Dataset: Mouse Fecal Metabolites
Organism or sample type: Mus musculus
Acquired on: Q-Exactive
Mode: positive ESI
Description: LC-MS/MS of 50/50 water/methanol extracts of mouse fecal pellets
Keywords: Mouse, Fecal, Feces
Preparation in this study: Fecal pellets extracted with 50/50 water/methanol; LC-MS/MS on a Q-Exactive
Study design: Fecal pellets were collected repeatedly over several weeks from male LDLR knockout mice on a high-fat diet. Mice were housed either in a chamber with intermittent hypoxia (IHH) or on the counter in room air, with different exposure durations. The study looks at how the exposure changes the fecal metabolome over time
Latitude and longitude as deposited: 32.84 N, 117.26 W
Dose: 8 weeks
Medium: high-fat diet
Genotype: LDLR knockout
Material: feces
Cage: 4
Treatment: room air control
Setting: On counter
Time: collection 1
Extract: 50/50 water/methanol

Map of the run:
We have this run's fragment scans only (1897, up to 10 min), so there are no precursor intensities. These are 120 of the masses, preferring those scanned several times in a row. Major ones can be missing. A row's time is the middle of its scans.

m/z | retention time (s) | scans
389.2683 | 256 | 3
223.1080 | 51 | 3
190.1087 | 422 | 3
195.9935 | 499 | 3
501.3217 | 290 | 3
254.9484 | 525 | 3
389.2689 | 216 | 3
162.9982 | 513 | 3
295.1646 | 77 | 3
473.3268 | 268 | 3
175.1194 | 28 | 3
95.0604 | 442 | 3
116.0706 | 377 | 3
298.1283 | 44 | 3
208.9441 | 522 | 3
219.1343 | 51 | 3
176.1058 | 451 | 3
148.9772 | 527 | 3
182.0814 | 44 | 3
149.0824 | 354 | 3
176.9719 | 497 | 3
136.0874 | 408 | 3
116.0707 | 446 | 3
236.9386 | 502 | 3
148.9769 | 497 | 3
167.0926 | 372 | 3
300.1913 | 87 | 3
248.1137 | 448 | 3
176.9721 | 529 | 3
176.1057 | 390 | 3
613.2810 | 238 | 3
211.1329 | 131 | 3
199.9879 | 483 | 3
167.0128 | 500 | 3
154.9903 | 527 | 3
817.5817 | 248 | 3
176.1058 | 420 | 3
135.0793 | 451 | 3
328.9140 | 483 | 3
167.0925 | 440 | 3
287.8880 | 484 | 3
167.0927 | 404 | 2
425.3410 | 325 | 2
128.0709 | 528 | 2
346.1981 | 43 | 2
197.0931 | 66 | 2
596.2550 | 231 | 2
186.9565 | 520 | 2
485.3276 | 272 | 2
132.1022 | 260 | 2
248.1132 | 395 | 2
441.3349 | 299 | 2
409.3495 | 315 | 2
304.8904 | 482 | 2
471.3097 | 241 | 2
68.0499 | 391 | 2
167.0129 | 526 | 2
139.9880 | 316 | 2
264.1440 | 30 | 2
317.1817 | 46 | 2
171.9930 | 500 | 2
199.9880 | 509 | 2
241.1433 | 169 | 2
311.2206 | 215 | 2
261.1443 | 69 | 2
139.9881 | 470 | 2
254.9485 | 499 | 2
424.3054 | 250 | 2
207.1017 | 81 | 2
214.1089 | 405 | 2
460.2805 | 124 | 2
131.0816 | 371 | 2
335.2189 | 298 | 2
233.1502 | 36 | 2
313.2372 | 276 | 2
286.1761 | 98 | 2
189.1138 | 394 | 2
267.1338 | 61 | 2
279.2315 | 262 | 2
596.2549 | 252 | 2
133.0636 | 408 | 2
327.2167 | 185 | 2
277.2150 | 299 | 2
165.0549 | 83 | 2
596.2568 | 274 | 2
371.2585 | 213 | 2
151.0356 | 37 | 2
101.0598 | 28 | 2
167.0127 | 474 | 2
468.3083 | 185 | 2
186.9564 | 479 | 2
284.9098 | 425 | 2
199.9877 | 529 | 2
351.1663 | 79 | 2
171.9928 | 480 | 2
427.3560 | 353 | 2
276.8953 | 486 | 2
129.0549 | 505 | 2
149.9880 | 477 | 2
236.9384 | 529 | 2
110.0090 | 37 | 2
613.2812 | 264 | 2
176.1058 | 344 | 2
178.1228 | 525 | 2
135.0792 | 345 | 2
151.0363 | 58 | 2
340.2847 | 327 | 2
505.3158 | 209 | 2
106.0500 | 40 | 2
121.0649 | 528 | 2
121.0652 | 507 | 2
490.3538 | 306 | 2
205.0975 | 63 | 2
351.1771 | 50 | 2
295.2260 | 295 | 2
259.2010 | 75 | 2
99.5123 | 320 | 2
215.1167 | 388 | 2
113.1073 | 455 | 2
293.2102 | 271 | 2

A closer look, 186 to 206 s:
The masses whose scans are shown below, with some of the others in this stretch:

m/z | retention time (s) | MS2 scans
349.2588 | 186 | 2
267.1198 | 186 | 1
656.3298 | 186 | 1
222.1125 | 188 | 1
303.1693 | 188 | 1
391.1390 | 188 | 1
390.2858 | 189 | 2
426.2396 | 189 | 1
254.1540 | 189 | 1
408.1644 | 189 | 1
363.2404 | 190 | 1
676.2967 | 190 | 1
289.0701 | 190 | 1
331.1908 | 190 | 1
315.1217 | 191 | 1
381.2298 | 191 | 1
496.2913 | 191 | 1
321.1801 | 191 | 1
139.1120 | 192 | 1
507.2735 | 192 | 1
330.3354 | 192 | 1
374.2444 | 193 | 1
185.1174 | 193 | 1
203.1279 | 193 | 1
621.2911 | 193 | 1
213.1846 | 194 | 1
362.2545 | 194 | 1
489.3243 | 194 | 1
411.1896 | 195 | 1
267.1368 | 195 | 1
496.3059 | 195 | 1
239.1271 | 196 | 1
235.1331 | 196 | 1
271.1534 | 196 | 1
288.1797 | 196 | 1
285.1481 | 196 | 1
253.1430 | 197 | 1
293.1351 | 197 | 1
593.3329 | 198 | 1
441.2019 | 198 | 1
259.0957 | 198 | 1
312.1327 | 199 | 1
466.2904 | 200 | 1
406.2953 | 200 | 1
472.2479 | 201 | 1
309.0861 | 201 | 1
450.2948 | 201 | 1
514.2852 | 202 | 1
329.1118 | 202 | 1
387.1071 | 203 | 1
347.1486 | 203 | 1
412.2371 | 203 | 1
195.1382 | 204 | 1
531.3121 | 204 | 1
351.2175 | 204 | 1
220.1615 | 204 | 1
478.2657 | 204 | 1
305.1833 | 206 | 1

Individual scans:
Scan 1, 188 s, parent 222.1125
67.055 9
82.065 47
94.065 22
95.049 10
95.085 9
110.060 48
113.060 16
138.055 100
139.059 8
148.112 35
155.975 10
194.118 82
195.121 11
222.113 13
The ion is C12H16NO3+.
Annotated peaks:
  m/z 222.113 C12H16NO3+ (precursor)
  m/z 194.118 C11H16NO2+ loss of CO
  m/z 148.112 C10H14N+ loss of C2H2O3
  m/z 138.055 C7H8NO2+ loss of C5H8O
  m/z 113.060 C6H9O2+
  m/z 110.060 C6H8NO+
  m/z 95.085 C7H11+
  m/z 95.049 C6H7O+
  m/z 94.065 C6H8N+
  m/z 82.065 C5H8N+
  m/z 67.055 C5H7+

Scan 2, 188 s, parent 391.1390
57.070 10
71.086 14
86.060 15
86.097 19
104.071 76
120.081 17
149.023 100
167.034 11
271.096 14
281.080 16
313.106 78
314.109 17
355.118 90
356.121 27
Precursor loses 2 H2O to 355.118. Fragments with one fitting formula: 120.081 C8H10N+, 104.071 C4H10NO2+, 86.097 C5H12N+, 86.060 C4H8NO+, 71.086 C5H11+, 57.070 C4H9+. Often a marker: 120.081 (phenylalanine immonium), 86.097 (leucine or isoleucine immonium); isomers are possible.

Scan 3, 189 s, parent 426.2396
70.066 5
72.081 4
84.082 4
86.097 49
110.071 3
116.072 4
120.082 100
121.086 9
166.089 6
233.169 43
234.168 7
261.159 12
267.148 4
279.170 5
The ion is C24H32N3O4+. Some main peaks are unassigned, so the spectrum may be mixed.

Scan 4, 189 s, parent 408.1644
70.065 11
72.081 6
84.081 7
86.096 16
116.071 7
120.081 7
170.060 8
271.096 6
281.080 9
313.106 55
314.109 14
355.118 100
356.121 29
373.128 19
Ion C20H26NO8+, likely [M+NH4]+ of C20H22O8; structure open.
Candidates for C20H22O8 [M+NH4]+, with the chance of each:
  COc1cc(CCC(=O)O)cc(-c2cc(CCC(=O)O)cc(OC)c2O)c1O: 43%
  COc1ccc(-c2c(C(=O)O)cc(OC)c(OC)c2OC)c(CCC(=O)O)c1: 5%
  none of these: 52%
Annotated peaks:
  m/z 373.128 C20H21O7+ loss of H2O + NH3
  m/z 355.118 C20H19O6+ loss of 2 H2O + NH3
  m/z 313.106 C18H17O5+
  m/z 281.080 C17H13O4+
  m/z 271.096 C16H15O4+
  m/z 170.060 C11H8NO+

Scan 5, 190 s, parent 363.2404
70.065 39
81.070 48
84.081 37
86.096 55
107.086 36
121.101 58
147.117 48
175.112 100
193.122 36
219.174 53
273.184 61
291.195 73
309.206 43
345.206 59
Tentative formulas, best first: C19H31N4O3+, score 0.63. The first would be C19H30N4O3 as [M+H]+. Assuming C19H31N4O3+: assigned product ions: 309.206 C19H25N4+, 219.174 C15H23O+, 193.122 C12H17O2+, 175.112 C12H15O+, 147.117 C11H15+, 107.086 C8H11+, 86.096 C5H12N+, 84.081 C5H10N+, 81.070 C6H9+, 70.065 C4H8N+.

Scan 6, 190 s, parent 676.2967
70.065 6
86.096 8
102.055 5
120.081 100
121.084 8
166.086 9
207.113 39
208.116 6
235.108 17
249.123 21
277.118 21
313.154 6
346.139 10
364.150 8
Ion C35H42N5O9+, likely [M+H]+ of C35H41N5O9; structure open. Likely class: Carboxylic acids and derivatives.
Candidates for C35H41N5O9 [M+H]+, with the chance of each:
  NC(Cc1ccccc1)C(=O)NC(CCC(=O)O)C(=O)NC(CO)C(=O)NC(Cc1ccccc1)C(=O)NC(Cc1ccccc1)C(=O)O (in silico): 19%
  NC(CO)C(=O)NC(Cc1ccccc1)C(=O)NC(CCC(=O)O)C(=O)NC(Cc1ccccc1)C(=O)NC(Cc1ccccc1)C(=O)O (in silico): 3%
  none of these: 78%
Annotated peaks:
  m/z 364.150 C17H22N3O6+
  m/z 346.139 C17H20N3O5+
  m/z 313.154 C18H21N2O3+
  m/z 277.118 C14H17N2O4+
  m/z 249.123 C13H17N2O3+
  m/z 235.108 C12H15N2O3+
  m/z 207.113 C11H15N2O2+
  m/z 166.086 C9H12NO2+
  m/z 120.081 C8H10N+
  m/z 102.055 C4H8NO2+
  m/z 86.096 C5H12N+
  m/z 70.065 C4H8N+

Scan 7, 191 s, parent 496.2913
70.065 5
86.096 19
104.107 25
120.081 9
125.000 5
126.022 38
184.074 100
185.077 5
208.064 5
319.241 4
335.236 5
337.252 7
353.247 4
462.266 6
Fragments with one fitting formula: 120.081 C8H10N+, 104.107 C5H14NO+, 86.096 C5H12N+. Often a marker: 104.107 (choline); isomers are possible.

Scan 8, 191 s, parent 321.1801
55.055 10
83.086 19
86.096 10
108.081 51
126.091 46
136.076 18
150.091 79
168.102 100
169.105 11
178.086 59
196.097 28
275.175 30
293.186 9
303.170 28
Ion C17H25N2O4+, likely [M+H]+ of C17H24N2O4; structure open.
Annotated peaks:
  m/z 303.170 C17H23N2O3+ loss of H2O
  m/z 293.186 C16H25N2O3+ loss of CO
  m/z 275.175 C16H23N2O2+ loss of CH2O2
  m/z 196.097 C10H14NO3+
  m/z 178.086 C10H12NO2+
  m/z 168.102 C9H14NO2+
  m/z 150.091 C9H12NO+
  m/z 136.076 C8H10NO+
  m/z 126.091 C7H12NO+
  m/z 108.081 C7H10N+
  m/z 86.096 C5H12N+
  m/z 83.086 C6H11+
  m/z 55.055 C4H7+

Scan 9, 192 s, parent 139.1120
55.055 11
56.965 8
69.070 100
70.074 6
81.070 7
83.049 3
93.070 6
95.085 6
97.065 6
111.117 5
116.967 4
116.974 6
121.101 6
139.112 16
The ion is C9H15O+.
Annotated peaks:
  m/z 139.112 C9H15O+ (precursor)
  m/z 111.117 C8H15+ loss of CO
  m/z 97.065 C6H9O+ loss of C3H6
  m/z 95.085 C7H11+ loss of C2H4O
  m/z 93.070 C7H9+ loss of C2H6O
  m/z 81.070 C6H9+ loss of C3H6O
  m/z 69.070 C5H9+ loss of C4H6O
  m/z 55.055 C4H7+ loss of C5H8O

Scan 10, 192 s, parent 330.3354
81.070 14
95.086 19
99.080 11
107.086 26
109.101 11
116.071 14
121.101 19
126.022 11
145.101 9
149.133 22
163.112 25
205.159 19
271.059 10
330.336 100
Tentative formulas, best first: C20H44NO2+, score 0.29. Fragments with one fitting formula: 116.071 C5H10NO2+, 109.101 C8H13+, 107.086 C8H11+, 95.086 C7H11+, 81.070 C6H9+.

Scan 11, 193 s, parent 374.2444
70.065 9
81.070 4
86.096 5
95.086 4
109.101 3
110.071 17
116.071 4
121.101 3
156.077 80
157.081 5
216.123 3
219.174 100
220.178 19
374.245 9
Ion C21H32N3O3+, likely [M+H]+ of C21H31N3O3; structure open. Likely class: Carboxylic acids and derivatives.
Candidates for C21H31N3O3 [M+H]+, with the chance of each:
  CC(C)(C)c1cc(CNC(Cc2cnc[nH]2)C(=O)O)cc(C(C)(C)C)c1O (in silico): 20%
  none of these: 80%
Annotated peaks:
  m/z 374.245 C21H32N3O3+ (precursor)
  m/z 219.174 C15H23O+
  m/z 156.077 C6H10N3O2+
  m/z 116.071 C5H10NO2+
  m/z 110.071 C5H8N3+
  m/z 86.096 C5H12N+
  m/z 70.065 C4H8N+

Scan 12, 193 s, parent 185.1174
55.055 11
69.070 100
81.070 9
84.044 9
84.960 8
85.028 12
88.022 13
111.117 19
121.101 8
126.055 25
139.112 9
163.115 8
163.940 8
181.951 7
The ion is C10H17O3+.
Annotated peaks:
  m/z 139.112 C9H15O+ loss of CH2O2
  m/z 111.117 C8H15+ loss of C2H2O3
  m/z 85.028 C4H5O2+
  m/z 81.070 C6H9+
  m/z 69.070 C5H9+
  m/z 55.055 C4H7+

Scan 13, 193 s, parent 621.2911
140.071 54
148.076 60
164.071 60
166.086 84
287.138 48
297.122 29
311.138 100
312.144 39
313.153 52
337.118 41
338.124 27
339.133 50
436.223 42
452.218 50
Ion C33H41N4O8+, likely [M+H]+ of C33H40N4O8; structure open. Likely class: Tetrapyrroles and derivatives.
Annotated peaks:
  m/z 452.218 C25H30N3O5+
  m/z 436.223 C25H30N3O4+
  m/z 339.133 C19H19N2O4+
  m/z 338.124 C16H20NO7+
  m/z 337.118 C19H17N2O4+
  m/z 311.138 C18H19N2O3+
  m/z 297.122 C17H17N2O3+
  m/z 287.138 C16H19N2O3+
  m/z 166.086 C9H12NO2+
  m/z 164.071 C9H10NO2+
  m/z 148.076 C9H10NO+
  m/z 140.071 C7H10NO2+

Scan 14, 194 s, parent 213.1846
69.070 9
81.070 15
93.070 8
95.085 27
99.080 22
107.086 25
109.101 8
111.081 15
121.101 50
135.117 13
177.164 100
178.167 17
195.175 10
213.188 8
Ion C13H25O2+, likely [M+H]+ of C13H24O2; structure open.
Annotated peaks:
  m/z 195.175 C13H23O+ loss of H2O
  m/z 177.164 C13H21+ loss of 2 H2O
  m/z 135.117 C10H15+
  m/z 111.081 C7H11O+
  m/z 109.101 C8H13+
  m/z 107.086 C8H11+
  m/z 99.080 C6H11O+
  m/z 95.085 C7H11+
  m/z 93.070 C7H9+
  m/z 81.070 C6H9+
  m/z 69.070 C5H9+

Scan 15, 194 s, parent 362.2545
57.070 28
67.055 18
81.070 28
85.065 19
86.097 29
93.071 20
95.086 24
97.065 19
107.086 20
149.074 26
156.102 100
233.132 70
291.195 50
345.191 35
The ion is C18H36NO6+. This scan alone may not settle the call.
Annotated peaks:
  m/z 291.195 C18H27O3+
  m/z 156.102 C8H14NO2+
  m/z 107.086 C8H11+
  m/z 97.065 C6H9O+
  m/z 95.086 C7H11+
  m/z 93.071 C7H9+
  m/z 85.065 C5H9O+
  m/z 81.070 C6H9+
  m/z 67.055 C5H7+
  m/z 57.070 C4H9+

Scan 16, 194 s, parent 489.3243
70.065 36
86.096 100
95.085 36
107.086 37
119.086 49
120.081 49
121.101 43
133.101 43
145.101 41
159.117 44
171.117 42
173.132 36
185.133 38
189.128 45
Fragments with one fitting formula: 173.132 C13H17+, 171.117 C13H15+, 159.117 C12H15+, 145.101 C11H13+, 133.101 C10H13+, 120.081 C8H10N+, 119.086 C9H11+, 107.086 C8H11+, 95.085 C7H11+, 86.096 C5H12N+, 70.065 C4H8N+. Often a marker: 120.081 (phenylalanine immonium), 86.096 (leucine or isoleucine immonium), 70.065 (proline immonium); isomers are possible.

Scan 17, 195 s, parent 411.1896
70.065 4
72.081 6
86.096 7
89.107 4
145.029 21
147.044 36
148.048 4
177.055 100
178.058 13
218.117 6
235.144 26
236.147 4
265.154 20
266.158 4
[M+H]+ of C23H26N2O5, probably COc1cc(C=CC(=O)NCCCCNC(=O)C=Cc2ccc(O)cc2)ccc1O.
Candidates for C23H26N2O5 [M+H]+, with the chance of each:
  COc1cc(C=CC(=O)NCCCCNC(=O)C=Cc2ccc(O)cc2)ccc1O: 71%
  Coumaroyl feruloylputrescine, COc1cc(C=CC(=O)N(CCCCN)C(=O)C=Cc2ccc(O)cc2)ccc1O: 4%
  none of these: 25%
Annotated peaks:
  m/z 265.154 C14H21N2O3+
  m/z 235.144 C13H19N2O2+ from *NCCCCNC(=O)C=Cc1ccc(O)cc1
  m/z 218.117 C13H16NO2+ from *CCCCNC(=O)C=Cc1ccc(O)cc1
  m/z 177.055 C10H9O3+ feruloyl acylium
  m/z 147.044 C9H7O2+ coumaroyl acylium
  m/z 145.029 C9H5O2+
  m/z 86.096 C5H12N+
  m/z 72.081 C4H10N+

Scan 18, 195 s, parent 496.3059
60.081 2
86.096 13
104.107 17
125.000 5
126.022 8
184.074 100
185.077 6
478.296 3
[M+H]+ of PC 15:0, C23H46NO8P.
Annotated peaks:
  m/z 184.074 C5H15NO4P+
  m/z 125.000 C2H6O4P+
  m/z 104.107 C5H14NO+
  m/z 86.096 C5H12N+

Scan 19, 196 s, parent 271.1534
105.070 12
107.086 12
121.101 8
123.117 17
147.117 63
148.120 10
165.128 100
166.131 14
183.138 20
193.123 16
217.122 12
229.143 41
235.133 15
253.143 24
Ion C14H23O5+, likely [M+H]+ of C14H22O5; structure open.
Annotated peaks:
  m/z 253.143 C14H21O4+ loss of H2O
  m/z 235.133 C14H19O3+ loss of 2 H2O
  m/z 229.143 C12H21O4+ loss of C2H2O
  m/z 217.122 C14H17O2+ loss of 3 H2O
  m/z 193.123 C12H17O2+ loss of C2H6O3
  m/z 183.138 C11H19O2+ loss of C3H4O3
  m/z 165.128 C11H17O+
  m/z 147.117 C11H15+
  m/z 123.117 C9H15+
  m/z 107.086 C8H11+
  m/z 105.070 C8H9+

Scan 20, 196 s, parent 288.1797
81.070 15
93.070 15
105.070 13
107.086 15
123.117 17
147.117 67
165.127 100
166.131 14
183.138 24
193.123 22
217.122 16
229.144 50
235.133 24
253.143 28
Appears at about the same time as scan 19, and the two masses fit one molecule, C14H22O5, as [M+H]+ there and [M+NH4]+ here. The ion is then C14H26NO5+.
Annotated peaks:
  m/z 253.143 C14H21O4+ loss of H2O + NH3
  m/z 235.133 C14H19O3+ loss of 2 H2O + NH3
  m/z 229.144 C12H21O4+ loss of C2H5NO
  m/z 217.122 C14H17O2+
  m/z 193.123 C12H17O2+
  m/z 183.138 C11H19O2+
  m/z 165.127 C11H17O+
  m/z 147.117 C11H15+
  m/z 123.117 C9H15+
  m/z 107.086 C8H11+
  m/z 105.070 C8H9+
  m/z 93.070 C7H9+
  m/z 81.070 C6H9+

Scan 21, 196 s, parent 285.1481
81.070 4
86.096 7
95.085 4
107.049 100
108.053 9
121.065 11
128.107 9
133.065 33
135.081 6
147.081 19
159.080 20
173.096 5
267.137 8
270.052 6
The ion is C18H21O3+.
Annotated peaks:
  m/z 267.137 C18H19O2+ loss of H2O
  m/z 173.096 C12H13O+
  m/z 159.080 C11H11O+
  m/z 147.081 C10H11O+
  m/z 135.081 C9H11O+
  m/z 133.065 C9H9O+
  m/z 121.065 C8H9O+
  m/z 107.049 C7H7O+

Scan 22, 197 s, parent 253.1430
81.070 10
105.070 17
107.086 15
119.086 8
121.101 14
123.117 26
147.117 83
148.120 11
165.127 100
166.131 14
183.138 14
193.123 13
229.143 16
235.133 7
Elutes with scan 19, and together they fit one molecule, C14H22O5, as [M+H]+ there and [M+H-H2O]+ here. That would make the ion C14H21O4+.
Annotated peaks:
  m/z 235.133 C14H19O3+ loss of H2O
  m/z 193.123 C12H17O2+ loss of C2H4O2
  m/z 183.138 C11H19O2+ loss of C3H2O2
  m/z 165.127 C11H17O+ loss of C3H4O3
  m/z 147.117 C11H15+
  m/z 123.117 C9H15+
  m/z 119.086 C9H11+
  m/z 107.086 C8H11+
  m/z 105.070 C8H9+
  m/z 81.070 C6H9+

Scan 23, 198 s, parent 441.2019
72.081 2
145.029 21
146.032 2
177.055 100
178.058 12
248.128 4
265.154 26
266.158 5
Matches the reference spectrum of Diferuloyl putrescine. Formula C24H28N2O6, ion [M+H]+, structure COc1cc(C=CC(=O)NCCCCNC(=O)C=Cc2ccc(O)c(OC)c2)ccc1O. (Benzenoids / Phenols).
Annotated peaks:
  m/z 265.154 C14H21N2O3+ from *NCCCCNC(=O)C=Cc1ccc(O)c(OC)c1
  m/z 248.128 C14H18NO3+ from *CCCCNC(=O)C=Cc1ccc(O)c(OC)c1
  m/z 177.055 C10H9O3+ feruloyl acylium
  m/z 145.029 C9H5O2+

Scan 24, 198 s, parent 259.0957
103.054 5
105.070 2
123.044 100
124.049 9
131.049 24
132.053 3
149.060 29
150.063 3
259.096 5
Ion C15H15O4+, likely [M+H]+ of C15H14O4; structure open.
Annotated peaks:
  m/z 259.096 C15H15O4+ (precursor)
  m/z 149.060 C9H9O2+
  m/z 131.049 C9H7O+
  m/z 123.044 C7H7O2+
  m/z 103.054 C8H7+

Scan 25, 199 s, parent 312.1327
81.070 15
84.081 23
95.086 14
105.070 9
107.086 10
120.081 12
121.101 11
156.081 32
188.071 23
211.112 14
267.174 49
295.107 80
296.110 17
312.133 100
Tentative composition C17H18N3O3+.
Annotated peaks:
  m/z 312.133 C17H18N3O3+ (precursor)
  m/z 295.107 C17H15N2O3+ loss of NH3
  m/z 211.112 C15H15O+
  m/z 188.071 C11H10NO2+
  m/z 156.081 C11H10N+
  m/z 120.081 C8H10N+
  m/z 107.086 C8H11+
  m/z 105.070 C8H9+
  m/z 95.086 C7H11+
  m/z 84.081 C5H10N+
  m/z 81.070 C6H9+

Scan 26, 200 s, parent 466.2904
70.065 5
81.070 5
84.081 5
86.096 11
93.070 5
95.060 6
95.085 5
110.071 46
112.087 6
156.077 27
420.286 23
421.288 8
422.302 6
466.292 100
Tentative composition C24H40N3O6+.
Annotated peaks:
  m/z 466.292 C24H40N3O6+ (precursor)
  m/z 422.302 C23H40N3O4+ loss of CO2
  m/z 420.286 C23H38N3O4+ loss of CH2O2
  m/z 156.077 C6H10N3O2+
  m/z 112.087 C5H10N3+
  m/z 110.071 C5H8N3+
  m/z 95.085 C7H11+
  m/z 95.060 C5H7N2+
  m/z 93.070 C7H9+
  m/z 86.096 C5H12N+
  m/z 84.081 C5H10N+
  m/z 81.070 C6H9+
  m/z 70.065 C4H8N+

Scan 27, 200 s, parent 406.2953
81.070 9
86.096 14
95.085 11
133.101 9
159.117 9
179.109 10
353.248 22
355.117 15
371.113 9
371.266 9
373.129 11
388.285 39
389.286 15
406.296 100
The ion is C24H40NO4+.
Candidates, with the chance of each:
  3,12-Diketocholanic acid, CC(CCC(=O)O)C1CCC2C3CCC4CC(=O)CCC4(C)C3CC(=O)C12C as [M+NH4]+: 10%
  CC1CC2C(CCC3CC(O)CCC32C)C2(O)CCC(C3=CC(=O)OC3)C12C as [M+NH4]+: 5%
  CC(CCC(=O)O)C1CCC2C3C(O)CC4CC(N)CCC4(C)C3CC(=O)C12C as [M+H]+: 4%
  none of these: 81%
Annotated peaks:
  m/z 406.296 C24H40NO4+ (precursor)
  m/z 388.285 C24H38NO3+ loss of H2O
  m/z 353.248 C24H33O2+ loss of 2 H2O + NH3
  m/z 159.117 C12H15+
  m/z 133.101 C10H13+
  m/z 95.085 C7H11+
  m/z 86.096 C5H12N+
  m/z 81.070 C6H9+

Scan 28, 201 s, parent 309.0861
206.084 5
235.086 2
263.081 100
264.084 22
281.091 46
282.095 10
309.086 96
[M+H]+ of C17H12N2O4, probably Flazin, O=C(O)c1cc2c([nH]c3ccccc32)c(-c2ccc(CO)o2)n1.
Candidates for C17H12N2O4 [M+H]+, with the chance of each:
  Flazin, O=C(O)c1cc2c([nH]c3ccccc32)c(-c2ccc(CO)o2)n1: 75%
  none of these: 25%
Annotated peaks:
  m/z 309.086 C17H13N2O4+ (precursor)
  m/z 281.091 C16H13N2O3+ loss of CO
  m/z 263.081 C16H11N2O2+ loss of CH2O2

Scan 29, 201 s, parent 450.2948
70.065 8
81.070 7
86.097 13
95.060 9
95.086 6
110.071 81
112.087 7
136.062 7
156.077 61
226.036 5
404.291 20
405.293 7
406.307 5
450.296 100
Tentative composition C24H40N3O5+.
Annotated peaks:
  m/z 450.296 C24H40N3O5+ (precursor)
  m/z 406.307 C23H40N3O3+ loss of CO2
  m/z 404.291 C23H38N3O3+ loss of CH2O2
  m/z 156.077 C6H10N3O2+
  m/z 112.087 C5H10N3+
  m/z 110.071 C5H8N3+
  m/z 95.086 C7H11+
  m/z 95.060 C5H7N2+
  m/z 86.097 C5H12N+
  m/z 81.070 C6H9+
  m/z 70.065 C4H8N+

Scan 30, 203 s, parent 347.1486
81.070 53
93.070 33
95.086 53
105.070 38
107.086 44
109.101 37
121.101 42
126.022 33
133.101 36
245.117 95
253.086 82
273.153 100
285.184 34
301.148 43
Fragments with one fitting formula: 133.101 C10H13+, 109.101 C8H13+, 107.086 C8H11+, 105.070 C8H9+, 95.086 C7H11+, 93.070 C7H9+, 81.070 C6H9+.

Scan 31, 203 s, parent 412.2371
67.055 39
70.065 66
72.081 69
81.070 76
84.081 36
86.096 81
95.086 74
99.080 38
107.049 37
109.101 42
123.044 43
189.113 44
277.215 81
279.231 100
Tentative composition C18H38NO7S+. This scan alone may not settle the call.
Annotated peaks:
  m/z 189.113 C9H17O4+
  m/z 123.044 C7H7O2+
  m/z 109.101 C8H13+
  m/z 107.049 C7H7O+
  m/z 99.080 C6H11O+
  m/z 95.086 C7H11+
  m/z 81.070 C6H9+
  m/z 67.055 C5H7+

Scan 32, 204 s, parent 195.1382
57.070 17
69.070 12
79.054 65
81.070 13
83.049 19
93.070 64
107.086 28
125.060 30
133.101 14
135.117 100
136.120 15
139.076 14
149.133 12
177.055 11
The ion is C12H19O2+.
Annotated peaks:
  m/z 149.133 C11H17+ loss of CH2O2
  m/z 139.076 C8H11O2+ loss of C4H8
  m/z 135.117 C10H15+ loss of C2H4O2
  m/z 133.101 C10H13+ loss of C2H6O2
  m/z 125.060 C7H9O2+ loss of C5H10
  m/z 107.086 C8H11+ loss of C4H8O2
  m/z 93.070 C7H9+
  m/z 83.049 C5H7O+
  m/z 81.070 C6H9+
  m/z 79.054 C6H7+
  m/z 69.070 C5H9+
  m/z 57.070 C4H9+

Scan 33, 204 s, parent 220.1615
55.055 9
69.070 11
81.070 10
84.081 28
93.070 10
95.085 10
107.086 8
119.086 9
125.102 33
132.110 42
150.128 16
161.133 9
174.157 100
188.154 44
Precursor loses CH2O2 to 174.157.

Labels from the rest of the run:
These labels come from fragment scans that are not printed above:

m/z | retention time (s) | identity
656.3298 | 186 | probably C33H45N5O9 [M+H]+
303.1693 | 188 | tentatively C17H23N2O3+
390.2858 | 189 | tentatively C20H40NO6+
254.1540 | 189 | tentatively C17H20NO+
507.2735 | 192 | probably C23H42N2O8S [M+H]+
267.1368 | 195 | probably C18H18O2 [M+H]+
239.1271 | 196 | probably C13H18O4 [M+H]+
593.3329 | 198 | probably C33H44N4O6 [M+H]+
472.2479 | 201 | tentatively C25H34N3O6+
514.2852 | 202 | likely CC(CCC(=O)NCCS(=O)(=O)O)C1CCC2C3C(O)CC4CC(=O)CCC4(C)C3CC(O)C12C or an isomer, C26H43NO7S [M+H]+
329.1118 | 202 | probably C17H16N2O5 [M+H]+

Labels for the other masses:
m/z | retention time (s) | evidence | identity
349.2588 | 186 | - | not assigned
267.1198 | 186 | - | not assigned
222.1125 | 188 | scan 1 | C12H16NO3+
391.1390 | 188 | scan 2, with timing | probably [M+H]+ of the molecule that gives 408.1644 (C20H22O8)
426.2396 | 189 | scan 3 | probably C24H32N3O4+ (the spectrum may be mixed)
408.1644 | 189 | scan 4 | probably C20H22O8 [M+NH4]+
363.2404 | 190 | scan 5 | not assigned
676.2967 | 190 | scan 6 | probably C35H41N5O9 [M+H]+
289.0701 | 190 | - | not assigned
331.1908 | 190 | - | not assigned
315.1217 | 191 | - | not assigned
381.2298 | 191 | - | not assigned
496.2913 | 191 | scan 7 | not assigned
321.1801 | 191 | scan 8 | probably C17H24N2O4 [M+H]+
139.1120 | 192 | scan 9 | C9H15O+
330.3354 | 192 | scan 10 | not assigned
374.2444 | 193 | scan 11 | probably C21H31N3O3 [M+H]+
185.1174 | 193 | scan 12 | C10H17O3+
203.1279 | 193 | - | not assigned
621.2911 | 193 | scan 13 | probably C33H40N4O8 [M+H]+
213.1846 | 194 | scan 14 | probably C13H24O2 [M+H]+
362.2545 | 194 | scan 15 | probably C18H36NO6+
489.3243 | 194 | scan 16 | not assigned
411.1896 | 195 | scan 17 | likely COc1cc(C=CC(=O)NCCCCNC(=O)C=Cc2ccc(O)cc2)ccc1O, C23H26N2O5 [M+H]+
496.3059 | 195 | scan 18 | PC 15:0, C23H46NO8P [M+H]+
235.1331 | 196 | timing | probably [M+H-2H2O]+ of the molecule that gives 271.1534 (C14H22O5)
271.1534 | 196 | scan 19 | probably C14H22O5 [M+H]+
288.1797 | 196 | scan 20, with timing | probably [M+NH4]+ of the molecule that gives 271.1534 (C14H22O5)
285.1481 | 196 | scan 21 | C18H21O3+
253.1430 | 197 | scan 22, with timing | probably [M+H-H2O]+ of the molecule that gives 271.1534 (C14H22O5)
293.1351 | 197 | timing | probably [M+Na]+ of the molecule that gives 271.1534 (C14H22O5)
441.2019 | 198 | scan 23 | putatively Diferuloyl putrescine, C24H28N2O6 [M+H]+
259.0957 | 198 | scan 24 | probably C15H14O4 [M+H]+
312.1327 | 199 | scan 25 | tentatively C17H18N3O3+
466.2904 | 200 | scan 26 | tentatively C24H40N3O6+
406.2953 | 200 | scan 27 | C24H40NO4+
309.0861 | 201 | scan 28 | likely Flazin, C17H12N2O4 [M+H]+
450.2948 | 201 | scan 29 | tentatively C24H40N3O5+
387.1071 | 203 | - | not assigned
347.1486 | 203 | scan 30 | not assigned
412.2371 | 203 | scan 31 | tentatively C18H38NO7S+
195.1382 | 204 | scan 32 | C12H19O2+
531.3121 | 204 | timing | probably [M+NH4]+ of the molecule that gives 514.2852 (C26H43NO7S)
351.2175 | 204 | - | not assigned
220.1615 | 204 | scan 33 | not assigned
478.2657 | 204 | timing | probably [M+H-2H2O]+ of the molecule that gives 514.2852 (C26H43NO7S)
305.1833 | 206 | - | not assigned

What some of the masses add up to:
- At 189 s, 2 masses probably come from one molecule, C20H22O8: 408.1644 [M+NH4]+ and 391.1390 [M+H]+.
- At 196 s, 5 masses probably come from one molecule, C14H22O5: 271.1534 [M+H]+, 293.1351 [M+Na]+, 288.1797 [M+NH4]+, 253.1430 [M+H-H2O]+ and 235.1331 [M+H-2H2O]+.
- At 202 s, 3 masses probably come from one molecule, likely CC(CCC(=O)NCCS(=O)(=O)O)C1CCC2C3C(O)CC4CC(=O)CCC4(C)C3CC(O)C12C or an isomer (C26H43NO7S): 514.2852 [M+H]+, 531.3121 [M+NH4]+ and 478.2657 [M+H-2H2O]+.